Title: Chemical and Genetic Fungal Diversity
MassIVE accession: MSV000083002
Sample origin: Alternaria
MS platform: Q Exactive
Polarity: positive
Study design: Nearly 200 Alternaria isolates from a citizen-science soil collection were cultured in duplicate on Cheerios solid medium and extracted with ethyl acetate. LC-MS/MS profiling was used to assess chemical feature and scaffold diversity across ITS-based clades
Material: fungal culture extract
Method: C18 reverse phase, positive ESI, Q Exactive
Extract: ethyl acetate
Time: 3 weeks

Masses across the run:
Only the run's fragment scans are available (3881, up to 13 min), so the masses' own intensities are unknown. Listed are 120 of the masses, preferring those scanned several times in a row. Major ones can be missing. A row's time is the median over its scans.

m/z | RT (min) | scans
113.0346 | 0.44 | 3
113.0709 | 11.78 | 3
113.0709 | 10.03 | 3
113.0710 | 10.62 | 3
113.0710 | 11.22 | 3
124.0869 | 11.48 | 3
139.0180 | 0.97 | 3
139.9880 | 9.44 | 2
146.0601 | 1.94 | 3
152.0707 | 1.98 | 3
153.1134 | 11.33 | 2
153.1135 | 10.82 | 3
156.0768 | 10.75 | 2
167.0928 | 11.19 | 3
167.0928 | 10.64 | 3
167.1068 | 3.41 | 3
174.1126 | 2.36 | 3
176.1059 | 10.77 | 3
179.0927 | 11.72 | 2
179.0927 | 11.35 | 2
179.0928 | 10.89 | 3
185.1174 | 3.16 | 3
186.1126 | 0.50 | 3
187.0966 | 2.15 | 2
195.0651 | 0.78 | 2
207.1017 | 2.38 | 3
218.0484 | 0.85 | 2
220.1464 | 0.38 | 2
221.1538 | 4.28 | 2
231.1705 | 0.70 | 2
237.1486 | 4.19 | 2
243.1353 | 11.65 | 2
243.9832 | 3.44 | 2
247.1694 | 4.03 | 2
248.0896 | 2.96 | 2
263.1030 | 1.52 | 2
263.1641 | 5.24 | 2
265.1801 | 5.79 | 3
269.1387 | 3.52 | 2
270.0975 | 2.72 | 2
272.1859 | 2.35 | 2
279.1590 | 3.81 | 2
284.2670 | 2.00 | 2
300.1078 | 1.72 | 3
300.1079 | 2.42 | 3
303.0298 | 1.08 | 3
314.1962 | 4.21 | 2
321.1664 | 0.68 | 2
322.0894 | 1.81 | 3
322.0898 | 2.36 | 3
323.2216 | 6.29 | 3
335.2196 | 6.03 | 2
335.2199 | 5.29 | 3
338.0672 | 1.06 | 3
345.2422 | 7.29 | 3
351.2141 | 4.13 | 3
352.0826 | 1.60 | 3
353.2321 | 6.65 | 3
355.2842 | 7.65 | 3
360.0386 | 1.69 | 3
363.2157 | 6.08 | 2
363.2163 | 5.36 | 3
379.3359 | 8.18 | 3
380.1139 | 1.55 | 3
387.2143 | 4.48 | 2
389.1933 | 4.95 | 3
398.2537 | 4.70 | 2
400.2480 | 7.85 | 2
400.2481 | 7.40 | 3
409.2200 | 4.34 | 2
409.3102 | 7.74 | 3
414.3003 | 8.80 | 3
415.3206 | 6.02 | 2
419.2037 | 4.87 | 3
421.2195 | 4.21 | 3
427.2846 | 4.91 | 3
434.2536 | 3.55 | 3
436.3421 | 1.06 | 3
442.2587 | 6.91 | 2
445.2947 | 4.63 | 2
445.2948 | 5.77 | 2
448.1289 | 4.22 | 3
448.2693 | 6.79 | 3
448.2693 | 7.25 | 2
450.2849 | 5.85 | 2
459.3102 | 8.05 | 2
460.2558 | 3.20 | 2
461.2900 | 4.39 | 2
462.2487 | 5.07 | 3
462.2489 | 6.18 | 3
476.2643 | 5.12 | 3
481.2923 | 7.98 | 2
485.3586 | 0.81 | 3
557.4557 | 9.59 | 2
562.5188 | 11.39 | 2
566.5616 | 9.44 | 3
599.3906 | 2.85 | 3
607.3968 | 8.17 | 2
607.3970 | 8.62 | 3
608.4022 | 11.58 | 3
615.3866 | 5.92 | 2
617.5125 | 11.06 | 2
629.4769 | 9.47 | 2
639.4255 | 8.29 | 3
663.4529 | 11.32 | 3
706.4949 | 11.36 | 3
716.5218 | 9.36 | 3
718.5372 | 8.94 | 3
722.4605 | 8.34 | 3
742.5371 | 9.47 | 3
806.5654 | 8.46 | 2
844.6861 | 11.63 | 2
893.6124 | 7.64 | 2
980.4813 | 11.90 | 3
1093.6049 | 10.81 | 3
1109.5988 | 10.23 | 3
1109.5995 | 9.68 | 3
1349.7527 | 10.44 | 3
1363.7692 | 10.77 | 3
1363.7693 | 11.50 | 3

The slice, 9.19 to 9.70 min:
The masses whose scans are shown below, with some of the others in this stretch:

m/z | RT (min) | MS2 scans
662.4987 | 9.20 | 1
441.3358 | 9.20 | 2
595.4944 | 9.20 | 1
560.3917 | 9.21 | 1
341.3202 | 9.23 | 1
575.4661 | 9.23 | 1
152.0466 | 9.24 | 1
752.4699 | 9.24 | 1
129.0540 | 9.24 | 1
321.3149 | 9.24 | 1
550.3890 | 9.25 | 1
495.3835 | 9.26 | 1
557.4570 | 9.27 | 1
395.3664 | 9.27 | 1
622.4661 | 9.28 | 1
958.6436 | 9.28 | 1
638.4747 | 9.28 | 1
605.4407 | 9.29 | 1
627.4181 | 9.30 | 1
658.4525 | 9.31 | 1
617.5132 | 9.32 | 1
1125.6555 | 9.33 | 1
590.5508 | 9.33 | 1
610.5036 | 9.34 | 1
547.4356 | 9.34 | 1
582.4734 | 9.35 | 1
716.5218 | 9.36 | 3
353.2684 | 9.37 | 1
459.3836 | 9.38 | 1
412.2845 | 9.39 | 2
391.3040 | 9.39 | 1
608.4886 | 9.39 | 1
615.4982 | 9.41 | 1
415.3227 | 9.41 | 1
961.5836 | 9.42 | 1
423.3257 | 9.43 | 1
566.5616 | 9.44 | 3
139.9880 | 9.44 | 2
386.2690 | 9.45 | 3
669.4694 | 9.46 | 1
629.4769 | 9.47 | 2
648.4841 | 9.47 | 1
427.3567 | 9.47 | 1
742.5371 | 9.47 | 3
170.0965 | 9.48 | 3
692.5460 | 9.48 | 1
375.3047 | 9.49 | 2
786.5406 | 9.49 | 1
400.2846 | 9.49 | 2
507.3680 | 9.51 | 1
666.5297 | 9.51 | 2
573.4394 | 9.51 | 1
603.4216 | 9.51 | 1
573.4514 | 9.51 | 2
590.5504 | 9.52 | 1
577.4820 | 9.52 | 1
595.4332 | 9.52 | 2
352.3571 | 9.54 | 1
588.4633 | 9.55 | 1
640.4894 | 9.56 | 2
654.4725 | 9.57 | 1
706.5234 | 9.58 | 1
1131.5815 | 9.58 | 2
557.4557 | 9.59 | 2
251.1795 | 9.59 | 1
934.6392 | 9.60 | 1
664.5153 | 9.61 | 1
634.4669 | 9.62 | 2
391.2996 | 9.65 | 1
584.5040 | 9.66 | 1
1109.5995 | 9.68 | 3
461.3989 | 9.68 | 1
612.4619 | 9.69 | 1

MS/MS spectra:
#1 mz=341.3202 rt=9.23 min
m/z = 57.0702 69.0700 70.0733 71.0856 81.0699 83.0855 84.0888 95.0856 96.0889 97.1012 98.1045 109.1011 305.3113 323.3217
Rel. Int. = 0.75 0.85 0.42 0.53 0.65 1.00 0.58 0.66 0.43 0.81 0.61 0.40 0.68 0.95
The ion is C25H41+. A better scan would help confirm this. (p = 0.98).
Fragment ions: 57.0702 C4H9+; 69.0700 C5H9+; 71.0856 C5H11+; 81.0699 C6H9+; 83.0855 C6H11+; 95.0856 C7H11+; 97.1012 C7H13+; 109.1011 C8H13+

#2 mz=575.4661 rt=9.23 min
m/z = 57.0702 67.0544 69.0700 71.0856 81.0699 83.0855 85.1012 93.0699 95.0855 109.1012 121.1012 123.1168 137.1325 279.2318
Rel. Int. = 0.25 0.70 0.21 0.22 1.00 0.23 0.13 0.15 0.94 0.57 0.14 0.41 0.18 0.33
Ion formula probably C36H63O5+.
Fragment ions: 57.0702 C4H9+; 67.0544 C5H7+; 69.0700 C5H9+; 71.0856 C5H11+; 81.0699 C6H9+; 83.0855 C6H11+; 85.1012 C6H13+; 93.0699 C7H9+; 95.0855 C7H11+; 109.1012 C8H13+; 123.1168 C9H15+; 137.1325 C10H17+; 279.2318 C18H31O2+

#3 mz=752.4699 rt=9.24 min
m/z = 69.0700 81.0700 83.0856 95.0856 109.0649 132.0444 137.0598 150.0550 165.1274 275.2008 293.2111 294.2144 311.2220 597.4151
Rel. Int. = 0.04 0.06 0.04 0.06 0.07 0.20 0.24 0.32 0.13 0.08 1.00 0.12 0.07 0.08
Ranked ion formulas (unconfirmed): C37H71NO12P+ 0.51; C39H66N3O11+ 0.34. If C37H71NO12P+: assigned product ions: 311.2220 C18H31O4+, 293.2111 C18H29O3+, 275.2008 C18H27O2+, 165.1274 C11H17O+, 150.0550 C8H8NO2+, 137.0598 C8H9O2+, 132.0444 C8H6NO+, 109.0649 C7H9O+, 95.0856 C7H11+, 83.0856 C6H11+, 81.0700 C6H9+. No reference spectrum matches.

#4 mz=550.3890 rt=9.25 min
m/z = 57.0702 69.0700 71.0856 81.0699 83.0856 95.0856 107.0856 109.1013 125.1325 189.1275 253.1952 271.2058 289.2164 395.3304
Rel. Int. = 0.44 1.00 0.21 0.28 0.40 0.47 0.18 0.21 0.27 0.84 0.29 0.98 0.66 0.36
Ion formula probably C33H53NNaO4+. This ion alone may not settle the call. (p = 0.65).
Fragment ions: 57.0702 C4H9+; 69.0700 C5H9+; 71.0856 C5H11+; 81.0699 C6H9+; 83.0856 C6H11+; 95.0856 C7H11+; 107.0856 C8H11+; 109.1013 C8H13+; 125.1325 C9H17+; 189.1275 C13H17O+; 253.1952 C19H25+; 271.2058 C19H27O+; 289.2164 C19H29O2+; 395.3304 C28H43O+

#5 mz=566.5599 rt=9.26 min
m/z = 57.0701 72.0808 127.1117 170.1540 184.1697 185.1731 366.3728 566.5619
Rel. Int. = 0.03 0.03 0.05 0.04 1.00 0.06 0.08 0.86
Likely formula C35H71N3O2 ([M+H]+, ion C35H72N3O2+). (p = 0.87). Likely class: Fatty Acyls.
Fragment ions: 127.1117 C8H15O+; 170.1540 C10H20NO+; 184.1697 C11H22NO+; 366.3728 C24H48NO+; 566.5619 precursor
Structure candidates for C35H71N3O2 [M+H]+, most likely first: CCCCCCCCCCCCCCCCCCCC(=O)NCCCCNCCCNC(=O)CCCCCCC (in silico) 0.14; not listed 0.86

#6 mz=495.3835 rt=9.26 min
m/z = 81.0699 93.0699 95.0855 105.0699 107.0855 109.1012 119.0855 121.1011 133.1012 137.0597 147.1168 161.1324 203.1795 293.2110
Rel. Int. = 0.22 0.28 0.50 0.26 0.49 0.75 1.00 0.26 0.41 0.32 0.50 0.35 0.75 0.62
Ion formula probably C33H51O3+. (p = 0.63).
Fragment ions: 81.0699 C6H9+; 93.0699 C7H9+; 95.0855 C7H11+; 105.0699 C8H9+; 107.0855 C8H11+; 109.1012 C8H13+; 119.0855 C9H11+; 137.0597 C8H9O2+; 147.1168 C11H15+; 161.1324 C12H17+; 203.1795 C15H23+; 293.2110 C18H29O3+

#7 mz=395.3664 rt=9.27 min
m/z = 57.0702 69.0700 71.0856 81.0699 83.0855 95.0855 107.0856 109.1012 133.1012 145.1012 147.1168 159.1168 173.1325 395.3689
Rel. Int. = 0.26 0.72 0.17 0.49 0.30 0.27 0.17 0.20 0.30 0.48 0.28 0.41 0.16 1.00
Likely formula C29H50O2 ([M+H-2H2O]+, ion C29H47+). (p = 0.86). Likely class: Steroids and steroid derivatives.
Fragment ions: 57.0702 C4H9+; 69.0700 C5H9+; 71.0856 C5H11+; 81.0699 C6H9+; 83.0855 C6H11+; 95.0855 C7H11+; 107.0856 C8H11+; 109.1012 C8H13+; 145.1012 C11H13+; 147.1168 C11H15+; 159.1168 C12H15+; 173.1325 C13H17+; 395.3689 precursor

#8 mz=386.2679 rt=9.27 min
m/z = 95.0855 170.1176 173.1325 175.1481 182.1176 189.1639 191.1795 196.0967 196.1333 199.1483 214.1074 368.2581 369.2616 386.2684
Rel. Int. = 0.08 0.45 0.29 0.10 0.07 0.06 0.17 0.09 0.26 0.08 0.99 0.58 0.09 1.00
Likely formula C24H35NO3 ([M+H]+, ion C24H36NO3+). (p = 0.92).
Fragment ions: 95.0855 C7H11+; 170.1176 C9H16NO2+; 173.1325 C13H17+; 175.1481 C13H19+; 182.1176 C10H16NO2+; 189.1639 C14H21+; 191.1795 C14H23+; 196.0967 C10H14NO3+; 196.1333 C11H18NO2+; 199.1483 C15H19+; 368.2581 C24H34NO2+ (loss of H2O); 386.2684 precursor

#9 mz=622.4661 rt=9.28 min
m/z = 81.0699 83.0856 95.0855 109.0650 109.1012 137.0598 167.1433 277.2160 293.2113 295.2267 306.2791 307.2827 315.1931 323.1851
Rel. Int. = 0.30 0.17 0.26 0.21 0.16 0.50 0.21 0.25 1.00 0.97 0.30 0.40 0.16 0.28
Low-mass fragments fit 167.1433 C11H19O+, 109.1012 C8H13+, 109.0650 C7H9O+, 95.0855 C7H11+, 83.0856 C6H11+, 81.0699 C6H9+. Ranked ion formulas (unconfirmed): C34H65NNaO7+ 0.10. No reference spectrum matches.

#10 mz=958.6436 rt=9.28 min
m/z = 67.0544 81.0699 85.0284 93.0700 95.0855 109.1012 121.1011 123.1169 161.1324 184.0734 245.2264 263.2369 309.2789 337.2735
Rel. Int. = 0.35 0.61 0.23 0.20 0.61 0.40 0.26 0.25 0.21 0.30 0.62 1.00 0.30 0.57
Low-mass fragments fit 161.1324 C12H17+, 123.1169 C9H15+, 109.1012 C8H13+, 95.0855 C7H11+, 93.0700 C7H9+, 85.0284 C4H5O2+, 81.0699 C6H9+, 67.0544 C5H7+. No confident formula. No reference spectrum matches.

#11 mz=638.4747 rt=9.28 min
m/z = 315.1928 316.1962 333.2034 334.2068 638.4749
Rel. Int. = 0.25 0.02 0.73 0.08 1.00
Ion formula probably C38H65NNaO5+. This ion alone may not settle the call. (p = 0.59).
Fragment ions: 315.1928 C18H28NaO3+; 333.2034 C18H30NaO4+; 638.4749 precursor

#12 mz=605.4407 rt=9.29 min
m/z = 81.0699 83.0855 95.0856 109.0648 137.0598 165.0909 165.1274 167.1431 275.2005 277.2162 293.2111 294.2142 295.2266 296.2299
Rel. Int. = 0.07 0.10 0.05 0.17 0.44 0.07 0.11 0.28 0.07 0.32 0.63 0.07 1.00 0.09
C36H61O7+ fits the precursor's mass; [M+H]+ of C36H60O7. Structure not assigned.
Fragment ions: 81.0699 C6H9+; 83.0855 C6H11+; 95.0856 C7H11+; 109.0648 C7H9O+; 137.0598 C8H9O2+; 165.0909 C10H13O2+; 165.1274 C11H17O+; 167.1431 C11H19O+; 275.2005 C18H27O2+; 277.2162 C18H29O2+; 293.2111 C18H29O3+; 295.2266 C18H31O3+

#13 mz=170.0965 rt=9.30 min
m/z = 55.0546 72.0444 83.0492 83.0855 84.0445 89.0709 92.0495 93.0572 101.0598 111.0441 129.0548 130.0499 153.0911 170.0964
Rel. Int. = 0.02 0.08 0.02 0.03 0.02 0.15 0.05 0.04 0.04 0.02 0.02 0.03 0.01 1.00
The ion is C12H12N+.

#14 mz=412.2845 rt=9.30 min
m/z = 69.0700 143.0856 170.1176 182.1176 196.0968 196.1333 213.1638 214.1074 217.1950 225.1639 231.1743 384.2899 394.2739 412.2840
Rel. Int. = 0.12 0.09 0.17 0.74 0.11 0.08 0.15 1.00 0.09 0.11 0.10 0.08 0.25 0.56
The ion is C26H38NO3+. (p = 0.99).
Fragment ions: 69.0700 C5H9+; 143.0856 C11H11+; 170.1176 C9H16NO2+; 182.1176 C10H16NO2+; 196.0968 C10H14NO3+; 196.1333 C11H18NO2+; 213.1638 C16H21+; 217.1950 C16H25+; 225.1639 C17H21+; 231.1743 C16H23O+; 384.2899 C25H38NO2+ (loss of CO); 394.2739 C26H36NO2+ (loss of H2O); 412.2840 precursor

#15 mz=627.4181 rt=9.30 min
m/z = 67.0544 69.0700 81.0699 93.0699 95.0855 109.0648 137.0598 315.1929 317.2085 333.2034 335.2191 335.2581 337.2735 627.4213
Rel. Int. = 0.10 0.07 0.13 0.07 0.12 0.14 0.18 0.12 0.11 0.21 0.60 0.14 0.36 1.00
Low-mass fragments fit 109.0648 C7H9O+, 95.0855 C7H11+, 93.0699 C7H9+, 81.0699 C6H9+, 69.0700 C5H9+, 67.0544 C5H7+. No confident formula. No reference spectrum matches.

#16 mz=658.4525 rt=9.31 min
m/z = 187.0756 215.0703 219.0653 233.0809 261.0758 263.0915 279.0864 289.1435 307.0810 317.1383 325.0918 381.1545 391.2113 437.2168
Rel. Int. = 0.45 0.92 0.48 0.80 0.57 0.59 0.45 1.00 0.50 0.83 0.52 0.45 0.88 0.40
No confident formula. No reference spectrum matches.

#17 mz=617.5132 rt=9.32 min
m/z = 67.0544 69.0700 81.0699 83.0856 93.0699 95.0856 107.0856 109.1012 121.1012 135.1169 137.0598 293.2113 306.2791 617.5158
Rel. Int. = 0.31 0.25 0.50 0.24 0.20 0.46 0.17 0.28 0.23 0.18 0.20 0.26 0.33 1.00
Ion formula probably C39H69O5+. (p = 0.70).
Fragment ions: 67.0544 C5H7+; 69.0700 C5H9+; 81.0699 C6H9+; 83.0856 C6H11+; 93.0699 C7H9+; 95.0856 C7H11+; 107.0856 C8H11+; 109.1012 C8H13+; 135.1169 C10H15+; 137.0598 C8H9O2+; 293.2113 C18H29O3+; 617.5158 precursor

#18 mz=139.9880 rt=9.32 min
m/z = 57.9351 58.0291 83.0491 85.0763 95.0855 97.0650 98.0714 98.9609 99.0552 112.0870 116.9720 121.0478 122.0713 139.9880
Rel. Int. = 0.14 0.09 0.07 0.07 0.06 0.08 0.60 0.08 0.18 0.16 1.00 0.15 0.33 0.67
No confident formula. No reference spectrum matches.

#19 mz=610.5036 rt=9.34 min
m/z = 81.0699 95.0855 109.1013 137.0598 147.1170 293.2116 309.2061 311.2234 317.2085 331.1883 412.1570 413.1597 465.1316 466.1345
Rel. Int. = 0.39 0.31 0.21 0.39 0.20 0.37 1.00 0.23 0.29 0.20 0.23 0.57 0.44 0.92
Ion formula probably C36H68NO6+. (p = 0.78).
Fragment ions: 81.0699 C6H9+; 95.0855 C7H11+; 109.1013 C8H13+; 137.0598 C8H9O2+; 147.1170 C11H15+; 293.2116 C18H29O3+; 309.2061 C18H29O4+; 311.2234 C21H29NO+•

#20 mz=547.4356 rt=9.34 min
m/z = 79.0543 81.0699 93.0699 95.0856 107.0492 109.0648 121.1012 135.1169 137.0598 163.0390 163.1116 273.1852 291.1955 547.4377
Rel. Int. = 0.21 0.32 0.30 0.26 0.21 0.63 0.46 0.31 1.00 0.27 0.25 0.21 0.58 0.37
Ion formula probably C34H59O5+. (p = 0.80).
Fragment ions: 79.0543 C6H7+; 81.0699 C6H9+; 93.0699 C7H9+; 95.0856 C7H11+; 107.0492 C7H7O+; 109.0648 C7H9O+; 135.1169 C10H15+; 137.0598 C8H9O2+; 163.0390 C9H7O3+; 163.1116 C11H15O+; 273.1852 C18H25O2+; 291.1955 C18H27O3+; 547.4377 precursor

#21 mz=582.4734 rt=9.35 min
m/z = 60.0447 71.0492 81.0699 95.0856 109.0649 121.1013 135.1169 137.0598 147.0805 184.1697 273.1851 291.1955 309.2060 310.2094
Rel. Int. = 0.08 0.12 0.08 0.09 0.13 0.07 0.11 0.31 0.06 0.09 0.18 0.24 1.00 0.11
Ion formula probably C34H64NO6+. (p = 0.61).
Fragment ions: 71.0492 C4H7O+; 81.0699 C6H9+; 95.0856 C7H11+; 109.0649 C7H9O+; 135.1169 C10H15+; 137.0598 C8H9O2+; 147.0805 C10H11O+; 184.1697 C11H22NO+; 273.1851 C18H25O2+; 291.1955 C18H27O3+; 309.2060 C18H29O4+

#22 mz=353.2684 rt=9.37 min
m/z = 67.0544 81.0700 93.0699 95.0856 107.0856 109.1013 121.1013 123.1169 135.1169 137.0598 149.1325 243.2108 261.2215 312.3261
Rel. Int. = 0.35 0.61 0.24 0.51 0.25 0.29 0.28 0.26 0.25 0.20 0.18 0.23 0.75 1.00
The ion is C21H37O4+. (p = 1.00). Likely class: Fatty Acyls.
Fragment ions: 67.0544 C5H7+; 81.0700 C6H9+; 93.0699 C7H9+; 95.0856 C7H11+; 107.0856 C8H11+; 109.1013 C8H13+; 123.1169 C9H15+; 135.1169 C10H15+; 137.0598 C8H9O2+; 149.1325 C11H17+; 243.2108 C18H27+; 261.2215 C18H29O+ (loss of C3H8O3)

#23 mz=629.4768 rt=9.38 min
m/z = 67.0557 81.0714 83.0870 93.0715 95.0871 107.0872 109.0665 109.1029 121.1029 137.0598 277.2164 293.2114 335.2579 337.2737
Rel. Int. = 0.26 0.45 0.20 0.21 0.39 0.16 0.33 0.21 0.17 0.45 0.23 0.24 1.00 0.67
Ion formula probably C39H65O6+. This ion alone may not settle the call. (p = 0.69).
Fragment ions: 137.0598 C8H9O2+; 277.2164 C18H29O2+; 293.2114 C18H29O3+; 335.2579 C21H35O3+; 337.2737 C21H37O3+

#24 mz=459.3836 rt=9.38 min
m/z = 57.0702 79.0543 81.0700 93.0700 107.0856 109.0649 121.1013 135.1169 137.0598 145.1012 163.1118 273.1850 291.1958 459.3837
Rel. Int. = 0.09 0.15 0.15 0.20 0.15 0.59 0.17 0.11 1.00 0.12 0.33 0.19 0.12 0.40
The ion is C30H51O3+. (p = 0.94).
Fragment ions: 57.0702 C4H9+; 79.0543 C6H7+; 81.0700 C6H9+; 93.0700 C7H9+; 107.0856 C8H11+; 109.0649 C7H9O+; 135.1169 C10H15+; 137.0598 C8H9O2+; 145.1012 C11H13+; 163.1118 C11H15O+; 273.1850 C18H25O2+; 291.1958 C18H27O3+; 459.3837 precursor

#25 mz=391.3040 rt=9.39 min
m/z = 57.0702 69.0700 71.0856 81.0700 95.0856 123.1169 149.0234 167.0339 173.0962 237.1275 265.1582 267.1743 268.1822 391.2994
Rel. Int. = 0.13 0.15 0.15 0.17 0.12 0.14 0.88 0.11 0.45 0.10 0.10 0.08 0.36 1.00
Low-mass fragments fit 123.1169 C9H15+, 95.0856 C7H11+, 81.0700 C6H9+, 71.0856 C5H11+, 69.0700 C5H9+, 57.0702 C4H9+. No confident formula. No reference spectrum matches.

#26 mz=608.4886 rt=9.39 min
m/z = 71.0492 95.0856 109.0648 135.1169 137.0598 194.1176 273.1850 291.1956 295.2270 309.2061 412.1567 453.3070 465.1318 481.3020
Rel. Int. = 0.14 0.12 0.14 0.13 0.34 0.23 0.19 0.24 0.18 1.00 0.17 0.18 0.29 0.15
Ion formula probably C36H66NO6+. (p = 0.83).
Fragment ions: 71.0492 C4H7O+; 95.0856 C7H11+; 109.0648 C7H9O+; 135.1169 C10H15+; 137.0598 C8H9O2+; 194.1176 C11H16NO2+; 273.1850 C18H25O2+; 291.1956 C18H27O3+; 295.2270 C18H31O3+; 309.2061 C18H29O4+; 453.3070 C25H43NO6+•

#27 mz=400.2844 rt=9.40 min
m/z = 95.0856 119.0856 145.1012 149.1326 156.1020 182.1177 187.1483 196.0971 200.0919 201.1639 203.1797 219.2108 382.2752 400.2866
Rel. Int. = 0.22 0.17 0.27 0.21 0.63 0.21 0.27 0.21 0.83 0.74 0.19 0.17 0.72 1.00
Likely formula C25H37NO3 ([M+H]+, ion C25H38NO3+). (p = 0.92).
Fragment ions: 95.0856 C7H11+; 119.0856 C9H11+; 145.1012 C11H13+; 149.1326 C11H17+; 156.1020 C8H14NO2+; 182.1177 C10H16NO2+; 187.1483 C14H19+; 196.0971 C10H14NO3+; 201.1639 C15H21+; 203.1797 C15H23+; 219.2108 C16H27+; 382.2752 C25H36NO2+ (loss of H2O); 400.2866 precursor
Structure candidates for C25H37NO3 [M+H]+, most likely first: CC=C(C)C1C(C)=CC2CCCC(C)C2C1C(=O)C1=C(O)C(C(C)C)N(C)C1=O 0.42; CC=C(C)C1C(C)=CC2CCCC(C)C2C1C(O)=C1C(=O)NC(C(C)CC)C1=O (in silico) 0.04; not listed 0.54

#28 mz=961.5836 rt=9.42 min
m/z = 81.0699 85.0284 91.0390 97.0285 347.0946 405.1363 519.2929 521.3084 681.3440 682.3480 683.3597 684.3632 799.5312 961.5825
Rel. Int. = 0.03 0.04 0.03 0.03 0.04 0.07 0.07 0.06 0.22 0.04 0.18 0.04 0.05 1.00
Ion formula probably C48H85N2O17+. This ion alone may not settle the call. (p = 0.64).
Fragment ions: 81.0699 C6H9+; 85.0284 C4H5O2+; 91.0390 C3H7O3+; 97.0285 C5H5O2+; 519.2929 C24H43N2O10+; 681.3440 C30H53N2O15+; 683.3597 C30H55N2O15+; 799.5312 C42H75N2O12+; 961.5825 precursor

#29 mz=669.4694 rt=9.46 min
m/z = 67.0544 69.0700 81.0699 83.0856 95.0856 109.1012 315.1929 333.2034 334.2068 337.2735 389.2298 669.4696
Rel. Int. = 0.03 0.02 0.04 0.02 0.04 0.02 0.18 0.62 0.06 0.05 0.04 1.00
Ion formula probably C39H66NaO7+. This ion alone may not settle the call. (p = 0.62).
Fragment ions: 67.0544 C5H7+; 81.0699 C6H9+; 95.0856 C7H11+; 315.1929 C18H28NaO3+; 333.2034 C18H30NaO4+; 337.2735 C21H37O3+; 389.2298 C21H34NaO5+; 669.4696 precursor

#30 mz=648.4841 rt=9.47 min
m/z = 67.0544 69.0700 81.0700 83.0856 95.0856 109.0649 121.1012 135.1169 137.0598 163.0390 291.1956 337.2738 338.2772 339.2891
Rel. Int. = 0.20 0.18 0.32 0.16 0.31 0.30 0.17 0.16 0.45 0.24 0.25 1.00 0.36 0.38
Ion formula probably C38H66NO7+. (p = 0.57).
Fragment ions: 67.0544 C5H7+; 69.0700 C5H9+; 81.0700 C6H9+; 83.0856 C6H11+; 95.0856 C7H11+; 109.0649 C7H9O+; 135.1169 C10H15+; 137.0598 C8H9O2+; 163.0390 C9H7O3+; 291.1956 C18H27O3+; 337.2738 C21H37O3+; 339.2891 C21H39O3+

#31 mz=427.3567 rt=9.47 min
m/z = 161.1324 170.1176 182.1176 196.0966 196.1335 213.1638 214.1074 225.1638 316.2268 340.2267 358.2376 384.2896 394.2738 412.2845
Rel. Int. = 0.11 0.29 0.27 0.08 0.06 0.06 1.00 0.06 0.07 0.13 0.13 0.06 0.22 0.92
The ion is C29H47O2+. A better scan would help confirm this. Some main peaks are unassigned, so the spectrum may be mixed.

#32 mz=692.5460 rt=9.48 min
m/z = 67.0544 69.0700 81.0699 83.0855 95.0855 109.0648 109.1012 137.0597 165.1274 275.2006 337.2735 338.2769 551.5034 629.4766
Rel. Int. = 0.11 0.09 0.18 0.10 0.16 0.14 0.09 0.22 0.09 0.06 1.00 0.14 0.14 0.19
Ion formula probably C41H74NO7+. (p = 0.59).
Fragment ions: 67.0544 C5H7+; 69.0700 C5H9+; 81.0699 C6H9+; 83.0855 C6H11+; 95.0855 C7H11+; 109.0648 C7H9O+; 109.1012 C8H13+; 137.0597 C8H9O2+; 165.1274 C11H17O+; 275.2006 C18H27O2+; 337.2735 C21H37O3+; 551.5034 C35H67O4+; 629.4766 C39H65O6+

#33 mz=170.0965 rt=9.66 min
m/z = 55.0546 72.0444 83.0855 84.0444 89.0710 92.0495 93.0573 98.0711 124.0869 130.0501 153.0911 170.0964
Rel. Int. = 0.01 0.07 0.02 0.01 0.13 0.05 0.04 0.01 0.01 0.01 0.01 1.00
The ion is C12H12N+.

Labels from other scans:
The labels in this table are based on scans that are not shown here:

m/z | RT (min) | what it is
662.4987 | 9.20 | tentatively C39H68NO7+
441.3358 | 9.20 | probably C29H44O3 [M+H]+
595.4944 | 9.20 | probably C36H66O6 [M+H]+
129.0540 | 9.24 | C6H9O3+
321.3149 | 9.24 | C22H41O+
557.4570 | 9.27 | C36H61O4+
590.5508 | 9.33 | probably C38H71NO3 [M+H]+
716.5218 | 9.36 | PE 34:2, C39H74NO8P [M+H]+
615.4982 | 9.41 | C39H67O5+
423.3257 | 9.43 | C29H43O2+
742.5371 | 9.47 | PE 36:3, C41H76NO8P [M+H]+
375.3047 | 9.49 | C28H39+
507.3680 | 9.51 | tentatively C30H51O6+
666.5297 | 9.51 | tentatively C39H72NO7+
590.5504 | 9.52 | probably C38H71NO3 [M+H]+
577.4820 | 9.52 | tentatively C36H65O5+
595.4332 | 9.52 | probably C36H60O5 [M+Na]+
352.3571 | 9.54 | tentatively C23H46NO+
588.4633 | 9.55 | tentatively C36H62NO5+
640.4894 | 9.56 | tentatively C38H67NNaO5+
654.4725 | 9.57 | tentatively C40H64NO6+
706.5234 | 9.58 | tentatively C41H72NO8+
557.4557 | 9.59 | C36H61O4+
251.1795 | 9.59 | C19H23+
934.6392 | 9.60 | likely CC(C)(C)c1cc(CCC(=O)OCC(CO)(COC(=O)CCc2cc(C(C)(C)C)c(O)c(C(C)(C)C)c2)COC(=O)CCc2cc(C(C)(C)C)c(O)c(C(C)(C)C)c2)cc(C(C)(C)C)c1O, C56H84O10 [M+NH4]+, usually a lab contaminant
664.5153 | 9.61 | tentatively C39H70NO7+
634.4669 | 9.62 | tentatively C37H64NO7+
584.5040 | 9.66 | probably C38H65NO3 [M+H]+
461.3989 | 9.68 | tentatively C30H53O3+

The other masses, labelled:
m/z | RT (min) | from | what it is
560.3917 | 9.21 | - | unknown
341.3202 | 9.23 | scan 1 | probably C25H41+
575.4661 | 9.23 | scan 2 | tentatively C36H63O5+
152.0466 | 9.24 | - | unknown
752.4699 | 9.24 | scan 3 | unknown
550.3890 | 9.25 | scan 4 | tentatively C33H53NNaO4+
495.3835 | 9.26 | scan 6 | tentatively C33H51O3+
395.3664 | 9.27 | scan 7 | probably C29H50O2 [M+H-2H2O]+
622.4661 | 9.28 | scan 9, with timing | probably [M+NH4]+ of the molecule that gives 605.4407 (C36H60O7)
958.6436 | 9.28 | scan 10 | unknown
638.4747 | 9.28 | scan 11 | tentatively C38H65NNaO5+
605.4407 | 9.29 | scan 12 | probably C36H60O7 [M+H]+
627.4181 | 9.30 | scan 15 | unknown
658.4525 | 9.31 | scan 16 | unknown
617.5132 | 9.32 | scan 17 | tentatively C39H69O5+
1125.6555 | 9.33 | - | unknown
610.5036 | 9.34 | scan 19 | tentatively C36H68NO6+
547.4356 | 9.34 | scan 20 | tentatively C34H59O5+
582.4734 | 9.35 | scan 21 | tentatively C34H64NO6+
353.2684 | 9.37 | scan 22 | C21H37O4+
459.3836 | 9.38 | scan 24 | C30H51O3+
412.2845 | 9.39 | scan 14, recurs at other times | C26H38NO3+ (perhaps background, or a peak's tail)
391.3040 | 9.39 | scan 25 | unknown
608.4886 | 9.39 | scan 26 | tentatively C36H66NO6+
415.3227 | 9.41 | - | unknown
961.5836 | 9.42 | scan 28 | tentatively C48H85N2O17+
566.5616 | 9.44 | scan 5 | probably C35H71N3O2 [M+H]+
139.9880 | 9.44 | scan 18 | unknown
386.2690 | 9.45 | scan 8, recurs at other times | probably C24H35NO3 [M+H]+ (perhaps background, or a peak's tail)
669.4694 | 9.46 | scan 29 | tentatively C39H66NaO7+
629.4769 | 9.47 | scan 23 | tentatively C39H65O6+
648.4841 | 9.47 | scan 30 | tentatively C38H66NO7+
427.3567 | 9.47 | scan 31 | probably C29H47O2+ (the spectrum may be mixed)
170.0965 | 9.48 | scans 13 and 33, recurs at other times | probably C12H12N+ (perhaps background, or a peak's tail)
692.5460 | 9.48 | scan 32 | tentatively C41H74NO7+
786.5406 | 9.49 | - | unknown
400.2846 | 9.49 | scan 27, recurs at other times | probably C25H37NO3 [M+H]+ (perhaps background, or a peak's tail)
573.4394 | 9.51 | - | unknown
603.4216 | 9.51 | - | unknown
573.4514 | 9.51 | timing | probably [M+H]+ of the molecule that gives 595.4332 (C36H60O5)
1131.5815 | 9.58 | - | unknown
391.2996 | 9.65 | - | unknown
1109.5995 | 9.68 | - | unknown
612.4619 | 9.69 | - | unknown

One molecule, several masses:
- At 9.29 min, 2 masses probably come from one molecule, C36H60O7: 605.4407 [M+H]+ and 622.4661 [M+NH4]+.
- At 9.52 min, 2 masses probably come from one molecule, C36H60O5: 595.4332 [M+Na]+ and 573.4514 [M+H]+.